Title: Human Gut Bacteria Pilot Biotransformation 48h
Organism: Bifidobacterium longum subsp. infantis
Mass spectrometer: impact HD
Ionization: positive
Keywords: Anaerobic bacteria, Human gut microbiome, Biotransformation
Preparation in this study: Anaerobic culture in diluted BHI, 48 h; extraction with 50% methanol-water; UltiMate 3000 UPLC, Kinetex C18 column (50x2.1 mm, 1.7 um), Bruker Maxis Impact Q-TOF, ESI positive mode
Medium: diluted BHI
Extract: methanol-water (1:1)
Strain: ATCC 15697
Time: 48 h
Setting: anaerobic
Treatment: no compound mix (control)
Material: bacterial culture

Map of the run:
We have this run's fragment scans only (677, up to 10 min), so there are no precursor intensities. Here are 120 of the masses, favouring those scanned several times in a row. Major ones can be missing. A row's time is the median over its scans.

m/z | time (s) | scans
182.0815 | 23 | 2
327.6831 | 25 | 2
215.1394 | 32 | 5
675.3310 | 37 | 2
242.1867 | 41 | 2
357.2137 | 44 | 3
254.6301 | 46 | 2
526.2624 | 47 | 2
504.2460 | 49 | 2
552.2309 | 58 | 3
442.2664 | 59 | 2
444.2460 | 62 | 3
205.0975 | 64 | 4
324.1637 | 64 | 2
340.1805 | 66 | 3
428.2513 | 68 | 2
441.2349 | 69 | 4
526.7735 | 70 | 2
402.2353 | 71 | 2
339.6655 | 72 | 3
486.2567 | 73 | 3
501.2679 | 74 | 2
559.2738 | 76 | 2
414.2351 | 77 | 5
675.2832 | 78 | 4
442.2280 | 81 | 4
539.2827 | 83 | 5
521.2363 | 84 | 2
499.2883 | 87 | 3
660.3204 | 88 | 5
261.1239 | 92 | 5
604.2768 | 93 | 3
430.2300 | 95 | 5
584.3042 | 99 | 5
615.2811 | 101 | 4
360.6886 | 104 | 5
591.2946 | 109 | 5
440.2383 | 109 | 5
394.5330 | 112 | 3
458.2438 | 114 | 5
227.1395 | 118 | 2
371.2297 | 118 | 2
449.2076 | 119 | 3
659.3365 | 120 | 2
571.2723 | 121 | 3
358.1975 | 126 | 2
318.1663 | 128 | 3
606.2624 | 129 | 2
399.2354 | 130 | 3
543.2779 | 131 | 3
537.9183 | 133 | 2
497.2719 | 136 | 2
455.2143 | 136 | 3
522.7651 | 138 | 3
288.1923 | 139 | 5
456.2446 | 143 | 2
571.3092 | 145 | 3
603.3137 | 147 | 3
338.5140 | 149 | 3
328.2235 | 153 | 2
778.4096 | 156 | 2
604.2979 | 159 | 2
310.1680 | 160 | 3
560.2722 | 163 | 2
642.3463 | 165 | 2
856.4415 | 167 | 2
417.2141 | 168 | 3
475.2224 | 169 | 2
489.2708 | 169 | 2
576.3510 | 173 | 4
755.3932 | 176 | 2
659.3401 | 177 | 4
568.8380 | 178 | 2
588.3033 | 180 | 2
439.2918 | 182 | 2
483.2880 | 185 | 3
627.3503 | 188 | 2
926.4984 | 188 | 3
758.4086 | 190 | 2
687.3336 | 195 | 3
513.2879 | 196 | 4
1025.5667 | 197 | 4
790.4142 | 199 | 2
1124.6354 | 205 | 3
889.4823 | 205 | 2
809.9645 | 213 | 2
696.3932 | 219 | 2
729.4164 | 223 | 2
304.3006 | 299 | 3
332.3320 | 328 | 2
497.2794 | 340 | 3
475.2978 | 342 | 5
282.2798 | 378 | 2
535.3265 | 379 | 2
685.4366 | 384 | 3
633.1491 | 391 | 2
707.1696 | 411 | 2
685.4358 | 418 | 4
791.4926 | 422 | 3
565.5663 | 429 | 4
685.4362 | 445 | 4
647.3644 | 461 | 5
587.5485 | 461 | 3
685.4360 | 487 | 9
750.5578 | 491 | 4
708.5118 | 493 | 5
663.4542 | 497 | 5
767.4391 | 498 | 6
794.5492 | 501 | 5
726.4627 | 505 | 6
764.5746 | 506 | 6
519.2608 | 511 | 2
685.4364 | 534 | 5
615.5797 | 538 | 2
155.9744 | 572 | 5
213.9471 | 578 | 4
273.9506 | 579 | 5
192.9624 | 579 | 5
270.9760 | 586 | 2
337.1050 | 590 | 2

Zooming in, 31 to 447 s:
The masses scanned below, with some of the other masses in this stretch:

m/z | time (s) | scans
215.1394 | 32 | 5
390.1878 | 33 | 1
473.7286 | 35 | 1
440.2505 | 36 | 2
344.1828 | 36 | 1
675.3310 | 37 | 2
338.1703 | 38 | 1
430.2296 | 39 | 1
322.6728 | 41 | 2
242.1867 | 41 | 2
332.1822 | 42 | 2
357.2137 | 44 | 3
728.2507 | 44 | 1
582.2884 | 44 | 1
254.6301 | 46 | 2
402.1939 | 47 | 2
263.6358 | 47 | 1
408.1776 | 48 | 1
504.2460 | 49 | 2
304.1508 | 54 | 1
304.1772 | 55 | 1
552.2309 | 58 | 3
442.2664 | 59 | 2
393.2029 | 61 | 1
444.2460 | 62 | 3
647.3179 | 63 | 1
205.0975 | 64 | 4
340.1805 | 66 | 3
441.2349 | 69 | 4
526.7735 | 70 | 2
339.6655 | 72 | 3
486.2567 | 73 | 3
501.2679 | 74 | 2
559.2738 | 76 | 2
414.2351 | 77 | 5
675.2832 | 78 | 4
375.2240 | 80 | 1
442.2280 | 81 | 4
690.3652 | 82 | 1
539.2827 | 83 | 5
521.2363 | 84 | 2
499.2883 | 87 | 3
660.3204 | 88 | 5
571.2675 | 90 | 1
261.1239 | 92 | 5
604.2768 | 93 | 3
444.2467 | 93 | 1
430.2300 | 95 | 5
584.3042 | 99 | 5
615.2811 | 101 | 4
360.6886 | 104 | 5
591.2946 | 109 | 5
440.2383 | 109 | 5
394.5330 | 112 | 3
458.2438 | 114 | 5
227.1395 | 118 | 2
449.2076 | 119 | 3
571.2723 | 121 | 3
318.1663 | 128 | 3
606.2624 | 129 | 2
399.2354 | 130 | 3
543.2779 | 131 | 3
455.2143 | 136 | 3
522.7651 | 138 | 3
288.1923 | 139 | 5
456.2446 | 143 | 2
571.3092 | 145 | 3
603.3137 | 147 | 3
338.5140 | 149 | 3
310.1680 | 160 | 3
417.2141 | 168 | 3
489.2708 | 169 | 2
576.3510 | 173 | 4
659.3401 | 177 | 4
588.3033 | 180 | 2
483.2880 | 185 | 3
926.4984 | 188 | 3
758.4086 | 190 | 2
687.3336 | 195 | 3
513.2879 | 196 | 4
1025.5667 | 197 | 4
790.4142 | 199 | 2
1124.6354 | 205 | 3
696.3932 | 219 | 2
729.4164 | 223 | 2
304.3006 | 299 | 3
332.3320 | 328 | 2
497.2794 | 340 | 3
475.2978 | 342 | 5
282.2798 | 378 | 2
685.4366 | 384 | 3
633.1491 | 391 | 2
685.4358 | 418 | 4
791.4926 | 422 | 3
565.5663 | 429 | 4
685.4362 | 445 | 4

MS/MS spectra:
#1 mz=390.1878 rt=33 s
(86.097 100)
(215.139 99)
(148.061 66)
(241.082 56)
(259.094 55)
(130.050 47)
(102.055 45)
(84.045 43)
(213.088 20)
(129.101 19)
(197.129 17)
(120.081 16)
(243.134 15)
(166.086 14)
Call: Tentatively Leu-Glu-Glu, CC(C)CC(N)C(=O)NC(CCC(=O)O)C(=O)NC(CCC(=O)O)C(=O)O or a related isomer (C16H27N3O8, [M+H]+). Class: Polypeptides.
Peak formulas, by exact mass: 243.134 C11H19N2O4+ | 241.082 C10H13N2O5+ | 215.139 C10H19N2O3+ | 213.088 C9H13N2O4+ | 197.129 C10H17N2O2+ | 166.086 C9H12NO2+ | 148.061 C5H10NO4+ | 130.050 C5H8NO3+ | 120.081 C8H10N+ | 102.055 C4H8NO2+ | 86.097 C5H12N+ | 84.045 C4H6NO+
Ranked candidates for C16H27N3O8 [M+H]+: Leu-Glu-Glu, CC(C)CC(N)C(=O)NC(CCC(=O)O)C(=O)NC(CCC(=O)O)C(=O)O, p=0.40 | Ile-Glu-Glu, CCC(C)C(N)C(=O)NC(CCC(=O)O)C(=O)NC(CCC(=O)O)C(=O)O, p=0.06 | not listed, p=0.54

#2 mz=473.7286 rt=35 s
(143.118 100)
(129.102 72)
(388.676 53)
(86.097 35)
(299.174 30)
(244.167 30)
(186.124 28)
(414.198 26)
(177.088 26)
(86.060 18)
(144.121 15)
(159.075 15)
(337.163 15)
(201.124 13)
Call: Low-mass fragments fit 143.118 C7H15N2O+, 86.060 C4H8NO+. Formula: undetermined. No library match.

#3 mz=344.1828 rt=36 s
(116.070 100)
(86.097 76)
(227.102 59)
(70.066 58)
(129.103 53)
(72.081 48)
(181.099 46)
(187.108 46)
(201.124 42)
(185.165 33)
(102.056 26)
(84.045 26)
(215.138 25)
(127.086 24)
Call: Tentative composition C15H26N3O6+. Class: Carboxylic acids and derivatives.
Peak formulas, by exact mass: 227.102 C10H15N2O4+ | 201.124 C9H17N2O3+ | 187.108 C8H15N2O3+ | 185.165 C10H21N2O+ | 129.103 C6H13N2O+ | 127.086 C6H11N2O+ | 116.070 C5H10NO2+ | 102.056 C4H8NO2+ | 86.097 C5H12N+ | 84.045 C4H6NO+ | 72.081 C4H10N+ | 70.066 C4H8N+
Ranked candidates for C15H25N3O6 [M+H]+: Asp-Leu-Pro, CC(C)CC(NC(=O)C(N)CC(=O)O)C(=O)N1CCCC1C(=O)O, p=0.14 | Leu-Asp-Pro, CC(C)CC(N)C(=O)NC(CC(=O)O)C(=O)N1CCCC1C(=O)O, p=0.12 | Glu-Val-Pro, CC(C)C(NC(=O)C(N)CCC(=O)O)C(=O)N1CCCC1C(=O)O, p=0.10 | Asp-Ile-Pro, CCC(C)C(NC(=O)C(N)CC(=O)O)C(=O)N1CCCC1C(=O)O, p=0.05 | Val-Glu-Pro, CC(C)C(N)C(=O)NC(CCC(=O)O)C(=O)N1CCCC1C(=O)O, p=0.05 | not listed, p=0.54

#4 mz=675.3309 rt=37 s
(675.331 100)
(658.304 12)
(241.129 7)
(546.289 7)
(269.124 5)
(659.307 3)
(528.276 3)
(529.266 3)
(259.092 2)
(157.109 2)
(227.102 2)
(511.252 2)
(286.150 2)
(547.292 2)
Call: Likely formula C27H46N8O12 ([M+H]+, ion C27H47N8O12+). Class: Polypeptides.
Peak formulas, by exact mass: 675.331 C27H47N8O12+ (precursor) | 658.304 C27H44N7O12+ (loss of NH3) | 546.289 C22H40N7O9+ | 286.150 C10H24NO8+ | 269.124 C11H17N4O4+ | 259.092 C10H15N2O6+ | 227.102 C10H15N2O4+ | 157.109 C6H13N4O+
Ranked candidates for C27H46N8O12 [M+H]+: CC(C)CC(NC(=O)C(CCC(=O)O)NC(=O)C(N)CCCN=C(N)N)C(=O)NC(CCC(=O)O)C(=O)NC(CCC(=O)O)C(=O)O, p=0.16 | CCC(C)C(NC(=O)C(CCC(=O)O)NC(=O)C(N)CCCNC(=N)N)C(=O)NC(CCC(=O)O)C(=O)NC(CCC(=O)O)C(=O)O (in silico), p=0.05 | not listed, p=0.79

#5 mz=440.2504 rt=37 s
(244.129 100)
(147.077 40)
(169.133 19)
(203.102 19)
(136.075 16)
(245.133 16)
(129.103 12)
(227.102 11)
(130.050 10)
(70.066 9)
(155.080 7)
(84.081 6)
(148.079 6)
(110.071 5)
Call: Likely formula C20H33N5O6 ([M+H]+, ion C20H34N5O6+). A better scan would help confirm this.
Peak formulas, by exact mass: 244.129 C10H18N3O4+ | 227.102 C10H15N2O4+ | 203.102 C8H15N2O4+ | 169.133 C9H17N2O+ | 147.077 C5H11N2O3+ | 136.075 C6H8N4+• | 130.050 C5H8NO3+ | 129.103 C6H13N2O+ | 110.071 C5H8N3+ | 84.081 C5H10N+ | 70.066 C4H8N+
Ranked candidates for C20H33N5O6 [M+H]+: CC(C)C(NC(=O)C1CCCN1)C(=O)N1CCCC1C(=O)NC(CCC(N)=O)C(=O)O (in silico), p=0.19 | not listed, p=0.81

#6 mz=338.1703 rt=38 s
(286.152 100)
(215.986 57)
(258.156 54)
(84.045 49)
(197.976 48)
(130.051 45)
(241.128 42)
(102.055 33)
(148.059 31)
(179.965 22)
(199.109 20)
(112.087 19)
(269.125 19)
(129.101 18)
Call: Low-mass fragments fit 130.051 C5H8NO3+, 112.087 C5H10N3+, 102.055 C4H8NO2+. Formula: undetermined. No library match.

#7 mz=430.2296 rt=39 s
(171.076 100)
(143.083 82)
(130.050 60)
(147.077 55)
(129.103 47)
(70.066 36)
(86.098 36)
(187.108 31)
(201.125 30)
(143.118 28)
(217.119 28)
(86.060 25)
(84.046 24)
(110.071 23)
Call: Likely formula C18H31N5O7 ([M+H]+, ion C18H32N5O7+).
Peak formulas, by exact mass: 217.119 C9H17N2O4+ | 187.108 C8H15N2O3+ | 171.076 C7H11N2O3+ | 147.077 C5H11N2O3+ | 143.118 C7H15N2O+ | 130.050 C5H8NO3+ | 129.103 C6H13N2O+ | 110.071 C5H8N3+ | 86.060 C4H8NO+ | 70.066 C4H8N+

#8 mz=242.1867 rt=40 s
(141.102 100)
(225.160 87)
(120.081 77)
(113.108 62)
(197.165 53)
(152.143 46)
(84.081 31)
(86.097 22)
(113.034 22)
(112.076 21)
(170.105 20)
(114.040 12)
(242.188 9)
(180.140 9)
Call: Tentative composition C12H24N3O2+.
Peak formulas, by exact mass: 242.188 C12H24N3O2+ (precursor) | 225.160 C12H21N2O2+ (loss of NH3) | 197.165 C11H21N2O+ (loss of CH3NO) | 152.143 C10H18N+ (loss of C2H6N2O2) | 141.102 C7H13N2O+ | 120.081 C8H10N+ | 113.108 C6H13N2+ | 113.034 C4H5N2O2+ | 112.076 C6H10NO+ | 86.097 C5H12N+ | 84.081 C5H10N+
Ranked candidates for C12H23N3O2 [M+H]+: 3-(4-aminobutyl)-6-(2-methylpropyl)piperazine-2,5-dione, CC(C)CC1NC(=O)C(CCCCN)NC1=O, p=0.13 | not listed, p=0.87

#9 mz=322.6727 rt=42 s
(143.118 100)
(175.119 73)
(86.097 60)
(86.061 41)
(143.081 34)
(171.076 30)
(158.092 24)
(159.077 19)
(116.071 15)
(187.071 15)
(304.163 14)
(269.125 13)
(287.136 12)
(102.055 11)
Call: Low-mass fragments fit 116.071 C5H10NO2+, 102.055 C4H8NO2+, 86.097 C5H12N+. Commonly read as 86.097 (leucine or isoleucine immonium), though other structures fit. Formula: undetermined. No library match.

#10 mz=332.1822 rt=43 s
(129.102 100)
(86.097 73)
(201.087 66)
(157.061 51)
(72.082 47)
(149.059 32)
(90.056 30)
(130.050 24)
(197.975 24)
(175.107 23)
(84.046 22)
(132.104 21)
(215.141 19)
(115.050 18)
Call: Tentative composition C14H26N3O6+.
Peak formulas, by exact mass: 215.141 C13H17N3+• | 201.087 C8H13N2O4+ | 175.107 C7H15N2O3+ | 157.061 C6H9N2O3+ | 149.059 C9H9O2+ | 130.050 C5H8NO3+ | 129.102 C6H13N2O+ | 115.050 C4H7N2O2+ | 90.056 C3H8NO2+ | 86.097 C5H12N+ | 72.082 C4H10N+
Ranked candidates for C14H25N3O6 [M+H]+: Ile-Glu-Ala, CCC(C)C(N)C(=O)NC(CCC(=O)O)C(=O)NC(C)C(=O)O, p=0.07 | Glu-Ala-Leu, CC(C)CC(NC(=O)C(C)NC(=O)C(N)CCC(=O)O)C(=O)O, p=0.06 | Ala-Glu-Ile, CCC(C)C(NC(=O)C(CCC(=O)O)NC(=O)C(C)N)C(=O)O, p=0.04 | not listed, p=0.83

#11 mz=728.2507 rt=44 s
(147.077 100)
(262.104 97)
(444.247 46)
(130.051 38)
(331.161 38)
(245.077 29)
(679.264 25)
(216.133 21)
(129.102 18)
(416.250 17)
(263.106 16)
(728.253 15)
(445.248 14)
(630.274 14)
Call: Mass differences fit H3PO4 to 630.274. Low-mass fragments fit 147.077 C5H11N2O3+, 129.102 C6H13N2O+. Formula: undetermined. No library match.

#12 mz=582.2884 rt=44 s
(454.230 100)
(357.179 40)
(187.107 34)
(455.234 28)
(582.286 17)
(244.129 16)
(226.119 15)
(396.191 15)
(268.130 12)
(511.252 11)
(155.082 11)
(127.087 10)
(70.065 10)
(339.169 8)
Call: Likely formula C25H39N7O9 ([M+H]+, ion C25H40N7O9+).
Peak formulas, by exact mass: 582.286 C25H40N7O9+ (precursor) | 511.252 C22H35N6O8+ (loss of C3H5NO) | 454.230 C20H32N5O7+ | 396.191 C22H26N3O4+ | 244.129 C10H18N3O4+ | 226.119 C10H16N3O3+ | 187.107 C8H15N2O3+ | 155.082 C7H11N2O2+ | 127.087 C6H11N2O+ | 70.065 C4H8N+
Ranked candidates for C25H39N7O9 [M+H]+: CC(N)C(=O)NCC(=O)N1CCCC1C(=O)N1CC(O)CC1C(=O)NCC(=O)N1CCCC1C(=O)NC(C)C(=O)O (in silico), p=0.16 | not listed, p=0.84

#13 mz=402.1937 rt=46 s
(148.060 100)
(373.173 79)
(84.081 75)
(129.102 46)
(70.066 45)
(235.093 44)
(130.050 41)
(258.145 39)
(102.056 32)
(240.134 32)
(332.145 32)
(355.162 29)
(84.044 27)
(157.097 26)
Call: Low-mass fragments fit 157.097 C7H13N2O2+, 130.050 C5H8NO3+, 129.102 C6H13N2O+, 102.056 C4H8NO2+, 84.081 C5H10N+, 84.044 C4H6NO+. Commonly read as 84.081 (lysine or pipecolate immonium), 84.044 (glutamate or glutamine fragment), though other structures fit. Formula: undetermined. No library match.

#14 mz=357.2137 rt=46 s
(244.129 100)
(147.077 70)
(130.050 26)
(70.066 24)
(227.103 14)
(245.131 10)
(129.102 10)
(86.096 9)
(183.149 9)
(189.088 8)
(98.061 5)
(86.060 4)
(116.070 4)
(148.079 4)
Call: Tentatively Ile-Pro-Gln, CCC(C)C(N)C(=O)N1CCCC1C(=O)NC(CCC(N)=O)C(=O)O or a related isomer (C16H28N4O5, [M+H]+).
Peak formulas, by exact mass: 244.129 C10H18N3O4+ | 227.103 C10H15N2O4+ | 189.088 C7H13N2O4+ | 183.149 C10H19N2O+ | 147.077 C5H11N2O3+ | 130.050 C5H8NO3+ | 129.102 C6H13N2O+ | 98.061 C5H8NO+ | 86.096 C5H12N+ | 86.060 C4H8NO+ | 70.066 C4H8N+
Ranked candidates for C16H28N4O5 [M+H]+: Ile-Pro-Gln, CCC(C)C(N)C(=O)N1CCCC1C(=O)NC(CCC(N)=O)C(=O)O, p=0.38 | Leu-Pro-Gln, CC(C)CC(N)C(=O)N1CCCC1C(=O)NC(CCC(N)=O)C(=O)O, p=0.20 | not listed, p=0.42

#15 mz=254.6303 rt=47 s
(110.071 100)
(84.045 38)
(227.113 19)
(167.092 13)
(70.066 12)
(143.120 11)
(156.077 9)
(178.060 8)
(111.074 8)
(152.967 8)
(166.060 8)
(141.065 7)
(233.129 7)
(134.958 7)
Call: Formula: undetermined. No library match.

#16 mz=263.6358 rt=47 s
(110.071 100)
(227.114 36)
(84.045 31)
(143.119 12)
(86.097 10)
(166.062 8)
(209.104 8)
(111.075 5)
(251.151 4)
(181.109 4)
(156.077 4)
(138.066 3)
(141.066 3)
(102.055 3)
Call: Formula: undetermined. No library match.

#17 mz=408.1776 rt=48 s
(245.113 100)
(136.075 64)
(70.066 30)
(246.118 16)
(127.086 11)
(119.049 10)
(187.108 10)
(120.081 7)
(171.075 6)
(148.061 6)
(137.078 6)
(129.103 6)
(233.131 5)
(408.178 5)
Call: [M+H]+ of C19H25N3O7; probably Tyr-Pro-Glu, NC(Cc1ccc(O)cc1)C(=O)N1CCCC1C(=O)NC(CCC(=O)O)C(=O)O or a near isomer. Class: Polypeptides.
Peak formulas, by exact mass: 408.178 C19H26N3O7+ (precursor) | 245.113 C10H17N2O5+ | 187.108 C8H15N2O3+ | 148.061 C5H10NO4+ | 136.075 C8H10NO+ | 129.103 C6H13N2O+ | 127.086 C6H11N2O+ | 120.081 C8H10N+ | 119.049 C8H7O+ | 70.066 C4H8N+

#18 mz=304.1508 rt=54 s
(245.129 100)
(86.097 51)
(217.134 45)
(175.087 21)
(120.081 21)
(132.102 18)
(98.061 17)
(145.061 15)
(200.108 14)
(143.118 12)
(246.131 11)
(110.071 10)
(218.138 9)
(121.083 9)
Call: Likely formula C12H21N3O6 ([M+H]+, ion C12H22N3O6+).

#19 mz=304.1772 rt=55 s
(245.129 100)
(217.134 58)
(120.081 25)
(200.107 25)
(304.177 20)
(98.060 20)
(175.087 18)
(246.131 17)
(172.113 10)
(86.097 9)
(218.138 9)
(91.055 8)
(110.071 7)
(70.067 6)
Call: [M+H]+ of C15H21N5O2; probably N=C(N)NCCCC1NC(=O)C(Cc2ccccc2)NC1=O or a near isomer. Class: Carboxylic acids and derivatives.
Peak formulas, by exact mass: 304.177 C15H22N5O2+ (precursor) | 245.129 C14H17N2O2+ (loss of CH5N3) | 217.134 C13H17N2O+ (loss of C2H5N3O) | 200.107 C13H14NO+ | 175.087 C10H11N2O+ | 172.113 C12H14N+ | 120.081 C8H10N+ | 110.071 C5H8N3+ | 98.060 C5H8NO+ | 91.055 C7H7+ | 86.097 C5H12N+

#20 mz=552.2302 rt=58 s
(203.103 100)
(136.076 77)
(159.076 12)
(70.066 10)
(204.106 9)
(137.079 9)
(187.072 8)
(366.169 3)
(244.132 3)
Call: Tentatively CC(NC(=O)C(N)CC(=O)O)C(=O)NC(Cc1ccc(O)cc1)C(=O)N1CCCC1C(=O)NC(CO)C(=O)O or a related isomer (C24H33N5O10, [M+H]+). Class: Polypeptides.
Peak formulas, by exact mass: 203.103 C8H15N2O4+ | 187.072 C7H11N2O4+ | 159.076 C6H11N2O3+ | 136.076 C8H10NO+ | 70.066 C4H8N+
Ranked candidates for C24H33N5O10 [M+H]+: CC(NC(=O)C(N)CC(=O)O)C(=O)NC(Cc1ccc(O)cc1)C(=O)N1CCCC1C(=O)NC(CO)C(=O)O, p=0.24 | NCC(=O)NC(CCC(=O)O)C(=O)NC(Cc1ccc(O)cc1)C(=O)N1CCCC1C(=O)NC(CO)C(=O)O (in silico), p=0.03 | not listed, p=0.73

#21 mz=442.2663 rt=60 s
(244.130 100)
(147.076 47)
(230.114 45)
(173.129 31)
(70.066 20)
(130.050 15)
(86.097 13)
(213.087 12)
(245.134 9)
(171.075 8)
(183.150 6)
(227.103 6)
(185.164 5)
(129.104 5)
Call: Likely formula C20H35N5O6 ([M+H]+, ion C20H36N5O6+).
Peak formulas, by exact mass: 244.130 C10H18N3O4+ | 230.114 C9H16N3O4+ | 227.103 C10H15N2O4+ | 213.087 C9H13N2O4+ | 185.164 C10H21N2O+ | 183.150 C10H19N2O+ | 173.129 C8H17N2O2+ | 147.076 C5H11N2O3+ | 130.050 C5H8NO3+ | 86.097 C5H12N+ | 70.066 C4H8N+
Ranked candidates for C20H35N5O6 [M+H]+: CCC(C)C(N)C(=O)NC(C(=O)N1CCCC1C(=O)NC(CC(N)=O)C(=O)O)C(C)C (in silico), p=0.08 | CC(C)CC(N)C(=O)NC(C(=O)N1CCCC1C(=O)NC(CC(N)=O)C(=O)O)C(C)C (in silico), p=0.04 | not listed, p=0.88

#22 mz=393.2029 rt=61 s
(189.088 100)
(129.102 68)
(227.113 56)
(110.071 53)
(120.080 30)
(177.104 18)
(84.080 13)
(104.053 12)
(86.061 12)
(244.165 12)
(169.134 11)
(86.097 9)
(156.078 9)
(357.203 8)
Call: Low-mass fragments fit 169.134 C9H17N2O+, 120.080 C8H10N+, 110.071 C5H8N3+, 86.097 C5H12N+, 86.061 C4H8NO+, 84.080 C5H10N+. Commonly read as 120.080 (phenylalanine immonium), 110.071 (histidine immonium), though other structures fit. Formula: undetermined. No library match.

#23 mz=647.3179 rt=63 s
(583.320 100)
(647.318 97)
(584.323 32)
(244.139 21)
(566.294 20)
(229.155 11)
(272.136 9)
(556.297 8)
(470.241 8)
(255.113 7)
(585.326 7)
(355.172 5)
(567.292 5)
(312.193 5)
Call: Tentative composition C26H47N8O9S+.
Peak formulas, by exact mass: 647.318 C26H47N8O9S+ (precursor) | 583.320 C25H43N8O8+ (loss of CH4OS) | 567.292 C21H43N8O8S+ (loss of C5H4O) | 566.294 C25H40N7O8+ | 272.136 C10H18N5O4+ | 229.155 C11H21N2O3+

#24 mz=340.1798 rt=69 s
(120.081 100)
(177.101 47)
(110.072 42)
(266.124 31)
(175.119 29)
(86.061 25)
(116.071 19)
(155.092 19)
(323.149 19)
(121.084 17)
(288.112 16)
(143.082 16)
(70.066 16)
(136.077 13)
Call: Low-mass fragments fit 155.092 C6H11N4O+, 143.082 C6H11N2O2+, 120.081 C8H10N+, 116.071 C5H10NO2+. Commonly read as 120.081 (phenylalanine immonium), though other structures fit. Formula: undetermined. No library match.

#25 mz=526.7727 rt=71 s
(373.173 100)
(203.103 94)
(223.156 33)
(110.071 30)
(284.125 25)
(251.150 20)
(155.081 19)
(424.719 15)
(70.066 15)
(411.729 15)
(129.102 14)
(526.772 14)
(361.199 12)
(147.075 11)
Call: Low-mass fragments fit 129.102 C6H13N2O+, 110.071 C5H8N3+. Commonly read as 110.071 (histidine immonium), though other structures fit. Formula: undetermined. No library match.

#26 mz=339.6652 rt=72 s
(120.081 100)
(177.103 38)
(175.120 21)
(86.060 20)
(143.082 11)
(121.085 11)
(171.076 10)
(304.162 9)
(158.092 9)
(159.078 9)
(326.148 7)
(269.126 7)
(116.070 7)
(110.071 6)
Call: Low-mass fragments fit 120.081 C8H10N+, 116.070 C5H10NO2+, 110.071 C5H8N3+, 86.060 C4H8NO+. Commonly read as 120.081 (phenylalanine immonium), though other structures fit. Formula: undetermined. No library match.

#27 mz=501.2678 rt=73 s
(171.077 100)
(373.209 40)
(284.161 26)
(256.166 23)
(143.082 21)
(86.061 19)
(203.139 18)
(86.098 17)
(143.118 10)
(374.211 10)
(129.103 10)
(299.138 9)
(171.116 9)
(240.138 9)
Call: Likely formula C21H36N6O8 ([M+H]+, ion C21H37N6O8+).
Peak formulas, by exact mass: 373.209 C16H29N4O6+ | 284.161 C13H22N3O4+ | 256.166 C12H22N3O3+ | 240.138 C16H18NO+ | 203.139 C9H19N2O3+ | 171.077 C7H11N2O3+ | 143.118 C7H15N2O+ | 143.082 C6H11N2O2+ | 129.103 C6H13N2O+ | 86.061 C4H8NO+
Ranked candidates for C21H36N6O8 [M+H]+: CCC(C)C(NC(=O)CNC(=O)C1CC(O)CN1C(=O)C(C)NC(=O)CN)C(=O)NC(C)C(=O)O (in silico), p=0.11 | not listed, p=0.89

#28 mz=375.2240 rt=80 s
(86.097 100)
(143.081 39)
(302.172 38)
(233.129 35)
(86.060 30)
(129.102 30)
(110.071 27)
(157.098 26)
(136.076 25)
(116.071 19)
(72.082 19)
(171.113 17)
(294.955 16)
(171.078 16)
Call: Low-mass fragments fit 136.076 C8H10NO+, 129.102 C6H13N2O+, 116.071 C5H10NO2+, 110.071 C5H8N3+, 86.097 C5H12N+, 86.060 C4H8NO+. Commonly read as 136.076 (tyrosine immonium), 110.071 (histidine immonium), 86.097 (leucine or isoleucine immonium), though other structures fit. Formula: undetermined. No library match.

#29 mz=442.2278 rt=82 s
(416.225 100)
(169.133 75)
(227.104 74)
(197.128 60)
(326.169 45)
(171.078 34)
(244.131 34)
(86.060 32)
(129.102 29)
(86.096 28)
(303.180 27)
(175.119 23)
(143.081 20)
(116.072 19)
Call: Low-mass fragments fit 86.096 C5H12N+, 86.060 C4H8NO+. Commonly read as 86.096 (leucine or isoleucine immonium), though other structures fit. Formula: undetermined. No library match.

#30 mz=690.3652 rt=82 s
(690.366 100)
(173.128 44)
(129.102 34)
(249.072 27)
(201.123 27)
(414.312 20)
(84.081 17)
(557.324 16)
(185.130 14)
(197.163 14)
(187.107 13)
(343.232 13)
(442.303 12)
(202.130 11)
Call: Low-mass fragments fit 84.081 C5H10N+. Commonly read as 84.081 (lysine or pipecolate immonium), though other structures fit. Formula: undetermined. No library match.

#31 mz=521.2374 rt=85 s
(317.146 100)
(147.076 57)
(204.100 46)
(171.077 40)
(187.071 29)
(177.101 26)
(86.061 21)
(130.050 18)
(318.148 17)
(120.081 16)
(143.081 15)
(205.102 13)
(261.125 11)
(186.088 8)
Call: Likely formula C23H32N6O8 ([M+H]+, ion C23H33N6O8+).
Peak formulas, by exact mass: 317.146 C12H21N4O6+ | 261.125 C17H15N3+• | 187.071 C7H11N2O4+ | 186.088 C7H12N3O3+ | 177.101 C10H13N2O+ | 171.077 C7H11N2O3+ | 147.076 C5H11N2O3+ | 143.081 C6H11N2O2+ | 130.050 C5H8NO3+ | 120.081 C8H10N+ | 86.061 C4H8NO+
Ranked candidates for C23H32N6O8 [M+H]+: NCC(=O)NC(Cc1ccccc1)C(=O)N1CC(O)CC1C(=O)NCC(=O)NC(CCC(N)=O)C(=O)O (in silico), p=0.21 | not listed, p=0.79

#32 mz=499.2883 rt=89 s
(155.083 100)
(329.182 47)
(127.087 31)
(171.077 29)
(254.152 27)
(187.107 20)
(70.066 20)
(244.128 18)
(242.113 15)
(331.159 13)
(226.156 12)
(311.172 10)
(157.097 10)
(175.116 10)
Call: Tentative composition C22H39N6O7+.
Peak formulas, by exact mass: 329.182 C14H25N4O5+ | 311.172 C14H23N4O4+ | 244.128 C8H16N6O3+• | 242.113 C10H16N3O4+ | 187.107 C8H15N2O3+ | 171.077 C7H11N2O3+ | 157.097 C7H13N2O2+ | 127.087 C6H11N2O+ | 70.066 C4H8N+

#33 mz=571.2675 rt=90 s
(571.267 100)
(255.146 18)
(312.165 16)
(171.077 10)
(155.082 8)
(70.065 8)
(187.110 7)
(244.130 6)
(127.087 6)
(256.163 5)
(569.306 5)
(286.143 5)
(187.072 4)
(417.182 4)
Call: Tentative composition C23H39N8O7S+. This spectrum alone may not be enough to confirm it.
Peak formulas, by exact mass: 571.267 C23H39N8O7S+ (precursor) | 187.110 C11H13N3+• | 187.072 C8H7N6+ | 155.082 C7H11N2O2+ | 127.087 C6H11N2O+ | 70.065 C4H8N+
Ranked candidates for C23H38N8O7S [M+H]+: CSCCC(NC(=O)C(NC(=O)CNC(=O)C(CCC(N)=O)NC(=O)C(N)Cc1cnc[nH]1)C(C)C)C(=O)O, p=0.32 | not listed, p=0.68

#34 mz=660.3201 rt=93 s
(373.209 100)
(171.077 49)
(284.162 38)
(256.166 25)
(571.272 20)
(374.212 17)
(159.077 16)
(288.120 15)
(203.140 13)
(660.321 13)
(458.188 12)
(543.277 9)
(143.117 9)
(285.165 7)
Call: Tentative composition C27H46N7O12+.
Peak formulas, by exact mass: 660.321 C27H46N7O12+ (precursor) | 571.272 C24H39N6O10+ (loss of C3H7NO2) | 543.277 C23H39N6O9+ | 458.188 C18H28N5O9+ | 373.209 C16H29N4O6+ | 284.162 C14H18N7+ | 256.166 C12H22N3O3+ | 171.077 C7H11N2O3+ | 159.077 C6H11N2O3+ | 143.117 C7H15N2O+

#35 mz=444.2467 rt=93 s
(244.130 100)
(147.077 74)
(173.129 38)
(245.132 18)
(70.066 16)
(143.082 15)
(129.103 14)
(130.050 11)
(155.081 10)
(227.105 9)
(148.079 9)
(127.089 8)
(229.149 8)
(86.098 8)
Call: Likely formula C19H33N5O7 ([M+H]+, ion C19H34N5O7+).
Peak formulas, by exact mass: 244.130 C10H18N3O4+ | 173.129 C8H17N2O2+ | 155.081 C7H11N2O2+ | 147.077 C5H11N2O3+ | 143.082 C6H11N2O2+ | 130.050 C5H8NO3+ | 129.103 C6H13N2O+ | 70.066 C4H8N+
Ranked candidates for C19H33N5O7 [M+H]+: CCC(C)C(NC(=O)C(N)CO)C(=O)N1CCCC1C(=O)NC(CCC(N)=O)C(=O)O (in silico), p=0.07 | CC(C)CC(NC(=O)C(N)CO)C(=O)N1CCCC1C(=O)NC(CCC(N)=O)C(=O)O (in silico), p=0.05 | not listed, p=0.88

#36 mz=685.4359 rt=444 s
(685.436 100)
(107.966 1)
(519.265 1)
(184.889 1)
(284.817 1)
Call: Reads as siloxane background ion. A better scan would help confirm this.

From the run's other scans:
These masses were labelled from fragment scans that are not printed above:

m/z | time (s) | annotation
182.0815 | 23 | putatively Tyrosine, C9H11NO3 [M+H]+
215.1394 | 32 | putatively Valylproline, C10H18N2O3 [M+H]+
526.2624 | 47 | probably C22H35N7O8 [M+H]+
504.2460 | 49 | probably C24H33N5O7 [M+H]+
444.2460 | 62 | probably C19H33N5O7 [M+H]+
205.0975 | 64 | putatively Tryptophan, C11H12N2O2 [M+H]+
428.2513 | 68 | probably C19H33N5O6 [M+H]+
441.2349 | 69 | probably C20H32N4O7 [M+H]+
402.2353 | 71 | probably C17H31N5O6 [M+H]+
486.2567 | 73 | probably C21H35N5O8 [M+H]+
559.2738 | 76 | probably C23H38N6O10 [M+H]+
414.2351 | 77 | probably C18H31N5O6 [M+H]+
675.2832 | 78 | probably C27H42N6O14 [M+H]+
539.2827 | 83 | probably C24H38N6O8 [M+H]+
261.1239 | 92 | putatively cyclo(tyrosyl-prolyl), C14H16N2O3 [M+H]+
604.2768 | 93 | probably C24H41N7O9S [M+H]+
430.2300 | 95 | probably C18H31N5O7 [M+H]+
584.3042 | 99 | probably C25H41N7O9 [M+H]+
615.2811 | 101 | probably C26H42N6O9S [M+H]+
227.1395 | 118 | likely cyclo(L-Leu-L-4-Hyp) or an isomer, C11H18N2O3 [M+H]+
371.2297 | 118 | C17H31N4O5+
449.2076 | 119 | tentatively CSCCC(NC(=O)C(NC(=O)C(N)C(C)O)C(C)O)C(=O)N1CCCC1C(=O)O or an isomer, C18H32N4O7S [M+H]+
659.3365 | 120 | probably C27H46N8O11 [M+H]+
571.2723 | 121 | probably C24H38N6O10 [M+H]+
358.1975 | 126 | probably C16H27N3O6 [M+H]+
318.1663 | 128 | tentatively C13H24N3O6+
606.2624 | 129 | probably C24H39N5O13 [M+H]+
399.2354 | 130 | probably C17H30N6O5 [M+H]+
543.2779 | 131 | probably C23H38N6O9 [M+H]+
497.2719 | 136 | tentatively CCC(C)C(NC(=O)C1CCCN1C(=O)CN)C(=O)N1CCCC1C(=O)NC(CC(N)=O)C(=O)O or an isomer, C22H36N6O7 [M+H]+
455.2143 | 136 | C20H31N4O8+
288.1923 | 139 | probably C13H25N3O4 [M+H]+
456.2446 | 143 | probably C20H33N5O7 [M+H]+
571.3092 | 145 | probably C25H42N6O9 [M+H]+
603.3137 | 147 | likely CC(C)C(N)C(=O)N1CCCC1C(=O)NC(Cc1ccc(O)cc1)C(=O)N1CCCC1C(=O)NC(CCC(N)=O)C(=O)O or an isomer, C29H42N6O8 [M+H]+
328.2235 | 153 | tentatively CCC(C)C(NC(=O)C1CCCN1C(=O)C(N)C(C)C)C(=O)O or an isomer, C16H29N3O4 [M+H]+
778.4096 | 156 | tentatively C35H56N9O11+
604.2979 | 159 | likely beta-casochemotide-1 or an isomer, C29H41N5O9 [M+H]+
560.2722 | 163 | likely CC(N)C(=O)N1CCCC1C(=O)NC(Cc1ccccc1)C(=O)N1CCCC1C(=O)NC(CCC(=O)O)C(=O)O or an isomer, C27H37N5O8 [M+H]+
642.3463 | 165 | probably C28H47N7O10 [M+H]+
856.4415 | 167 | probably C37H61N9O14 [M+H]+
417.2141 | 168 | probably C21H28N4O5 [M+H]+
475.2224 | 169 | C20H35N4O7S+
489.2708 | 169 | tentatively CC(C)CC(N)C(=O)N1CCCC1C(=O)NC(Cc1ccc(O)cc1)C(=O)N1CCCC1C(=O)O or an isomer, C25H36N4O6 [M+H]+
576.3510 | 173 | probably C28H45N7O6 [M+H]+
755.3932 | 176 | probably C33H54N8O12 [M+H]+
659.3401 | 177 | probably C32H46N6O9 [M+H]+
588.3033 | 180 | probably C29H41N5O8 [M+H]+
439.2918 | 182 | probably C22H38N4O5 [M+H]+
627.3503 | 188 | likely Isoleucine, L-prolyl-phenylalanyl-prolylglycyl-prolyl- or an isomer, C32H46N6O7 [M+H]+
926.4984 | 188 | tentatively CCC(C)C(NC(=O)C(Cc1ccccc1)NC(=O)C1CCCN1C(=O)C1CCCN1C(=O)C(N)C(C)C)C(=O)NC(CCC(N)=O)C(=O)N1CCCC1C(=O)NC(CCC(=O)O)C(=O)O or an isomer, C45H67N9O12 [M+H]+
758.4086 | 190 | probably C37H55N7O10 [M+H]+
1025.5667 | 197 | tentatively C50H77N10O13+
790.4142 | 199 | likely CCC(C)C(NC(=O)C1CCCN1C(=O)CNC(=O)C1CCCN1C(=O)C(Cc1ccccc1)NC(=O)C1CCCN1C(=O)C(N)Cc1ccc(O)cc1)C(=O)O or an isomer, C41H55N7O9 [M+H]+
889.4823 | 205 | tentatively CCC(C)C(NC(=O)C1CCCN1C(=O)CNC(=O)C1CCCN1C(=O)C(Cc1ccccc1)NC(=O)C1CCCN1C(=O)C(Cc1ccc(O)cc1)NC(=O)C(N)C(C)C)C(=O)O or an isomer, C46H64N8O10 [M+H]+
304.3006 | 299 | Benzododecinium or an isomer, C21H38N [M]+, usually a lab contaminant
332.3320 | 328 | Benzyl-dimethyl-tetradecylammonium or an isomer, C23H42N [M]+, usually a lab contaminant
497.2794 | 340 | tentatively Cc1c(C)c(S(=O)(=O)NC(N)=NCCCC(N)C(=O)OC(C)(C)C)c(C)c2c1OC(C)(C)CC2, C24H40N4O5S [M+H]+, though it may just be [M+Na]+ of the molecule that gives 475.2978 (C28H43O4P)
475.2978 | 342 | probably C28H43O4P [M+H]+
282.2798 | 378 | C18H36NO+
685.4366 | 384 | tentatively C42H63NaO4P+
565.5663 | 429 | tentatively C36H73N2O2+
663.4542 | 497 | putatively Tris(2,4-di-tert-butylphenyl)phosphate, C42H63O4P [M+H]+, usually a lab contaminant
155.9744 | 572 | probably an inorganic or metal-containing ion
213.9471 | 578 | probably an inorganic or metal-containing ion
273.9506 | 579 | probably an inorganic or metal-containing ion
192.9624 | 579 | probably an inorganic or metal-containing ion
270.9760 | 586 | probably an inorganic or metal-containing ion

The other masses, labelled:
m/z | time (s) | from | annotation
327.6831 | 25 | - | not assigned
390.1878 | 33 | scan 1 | tentatively Leu-Glu-Glu or an isomer, C16H27N3O8 [M+H]+
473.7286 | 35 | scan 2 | not assigned
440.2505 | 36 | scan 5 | probably C20H33N5O6 [M+H]+
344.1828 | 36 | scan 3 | tentatively C15H26N3O6+
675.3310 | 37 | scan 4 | probably C27H46N8O12 [M+H]+
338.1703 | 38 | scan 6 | not assigned
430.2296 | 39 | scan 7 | probably C18H31N5O7 [M+H]+
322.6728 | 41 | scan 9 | not assigned
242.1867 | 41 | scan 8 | tentatively C12H24N3O2+
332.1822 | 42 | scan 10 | tentatively C14H26N3O6+
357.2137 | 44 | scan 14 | tentatively Ile-Pro-Gln or an isomer, C16H28N4O5 [M+H]+
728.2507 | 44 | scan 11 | not assigned
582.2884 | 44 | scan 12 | probably C25H39N7O9 [M+H]+
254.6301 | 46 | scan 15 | not assigned
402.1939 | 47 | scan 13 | not assigned
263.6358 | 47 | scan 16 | not assigned
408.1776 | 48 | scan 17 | likely Tyr-Pro-Glu or an isomer, C19H25N3O7 [M+H]+
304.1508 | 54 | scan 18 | probably C12H21N3O6 [M+H]+
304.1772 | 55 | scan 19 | likely N=C(N)NCCCC1NC(=O)C(Cc2ccccc2)NC1=O or an isomer, C15H21N5O2 [M+H]+
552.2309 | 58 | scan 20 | tentatively CC(NC(=O)C(N)CC(=O)O)C(=O)NC(Cc1ccc(O)cc1)C(=O)N1CCCC1C(=O)NC(CO)C(=O)O or an isomer, C24H33N5O10 [M+H]+
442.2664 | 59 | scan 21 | probably C20H35N5O6 [M+H]+
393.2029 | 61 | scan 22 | not assigned
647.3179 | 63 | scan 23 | tentatively C26H47N8O9S+
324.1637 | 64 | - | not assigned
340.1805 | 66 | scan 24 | not assigned
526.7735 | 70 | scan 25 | not assigned
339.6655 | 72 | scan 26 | not assigned
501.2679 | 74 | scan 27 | probably C21H36N6O8 [M+H]+
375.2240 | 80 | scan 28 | not assigned
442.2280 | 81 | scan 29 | not assigned
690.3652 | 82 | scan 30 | not assigned
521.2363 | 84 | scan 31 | probably C23H32N6O8 [M+H]+
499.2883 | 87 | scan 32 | tentatively C22H39N6O7+
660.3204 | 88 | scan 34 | tentatively C27H46N7O12+
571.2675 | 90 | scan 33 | tentatively C23H39N8O7S+
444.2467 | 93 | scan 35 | probably C19H33N5O7 [M+H]+
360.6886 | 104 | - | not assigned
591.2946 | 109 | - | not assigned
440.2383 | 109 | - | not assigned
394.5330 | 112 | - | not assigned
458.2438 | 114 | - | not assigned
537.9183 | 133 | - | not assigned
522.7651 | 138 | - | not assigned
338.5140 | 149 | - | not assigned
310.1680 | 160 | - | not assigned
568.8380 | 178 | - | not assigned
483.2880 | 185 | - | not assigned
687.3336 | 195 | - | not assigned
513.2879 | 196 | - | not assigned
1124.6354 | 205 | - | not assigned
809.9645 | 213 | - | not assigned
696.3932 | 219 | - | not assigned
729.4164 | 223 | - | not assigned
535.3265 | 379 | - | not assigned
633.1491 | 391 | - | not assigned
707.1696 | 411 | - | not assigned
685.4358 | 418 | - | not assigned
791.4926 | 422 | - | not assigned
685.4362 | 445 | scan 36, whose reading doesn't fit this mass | not assigned
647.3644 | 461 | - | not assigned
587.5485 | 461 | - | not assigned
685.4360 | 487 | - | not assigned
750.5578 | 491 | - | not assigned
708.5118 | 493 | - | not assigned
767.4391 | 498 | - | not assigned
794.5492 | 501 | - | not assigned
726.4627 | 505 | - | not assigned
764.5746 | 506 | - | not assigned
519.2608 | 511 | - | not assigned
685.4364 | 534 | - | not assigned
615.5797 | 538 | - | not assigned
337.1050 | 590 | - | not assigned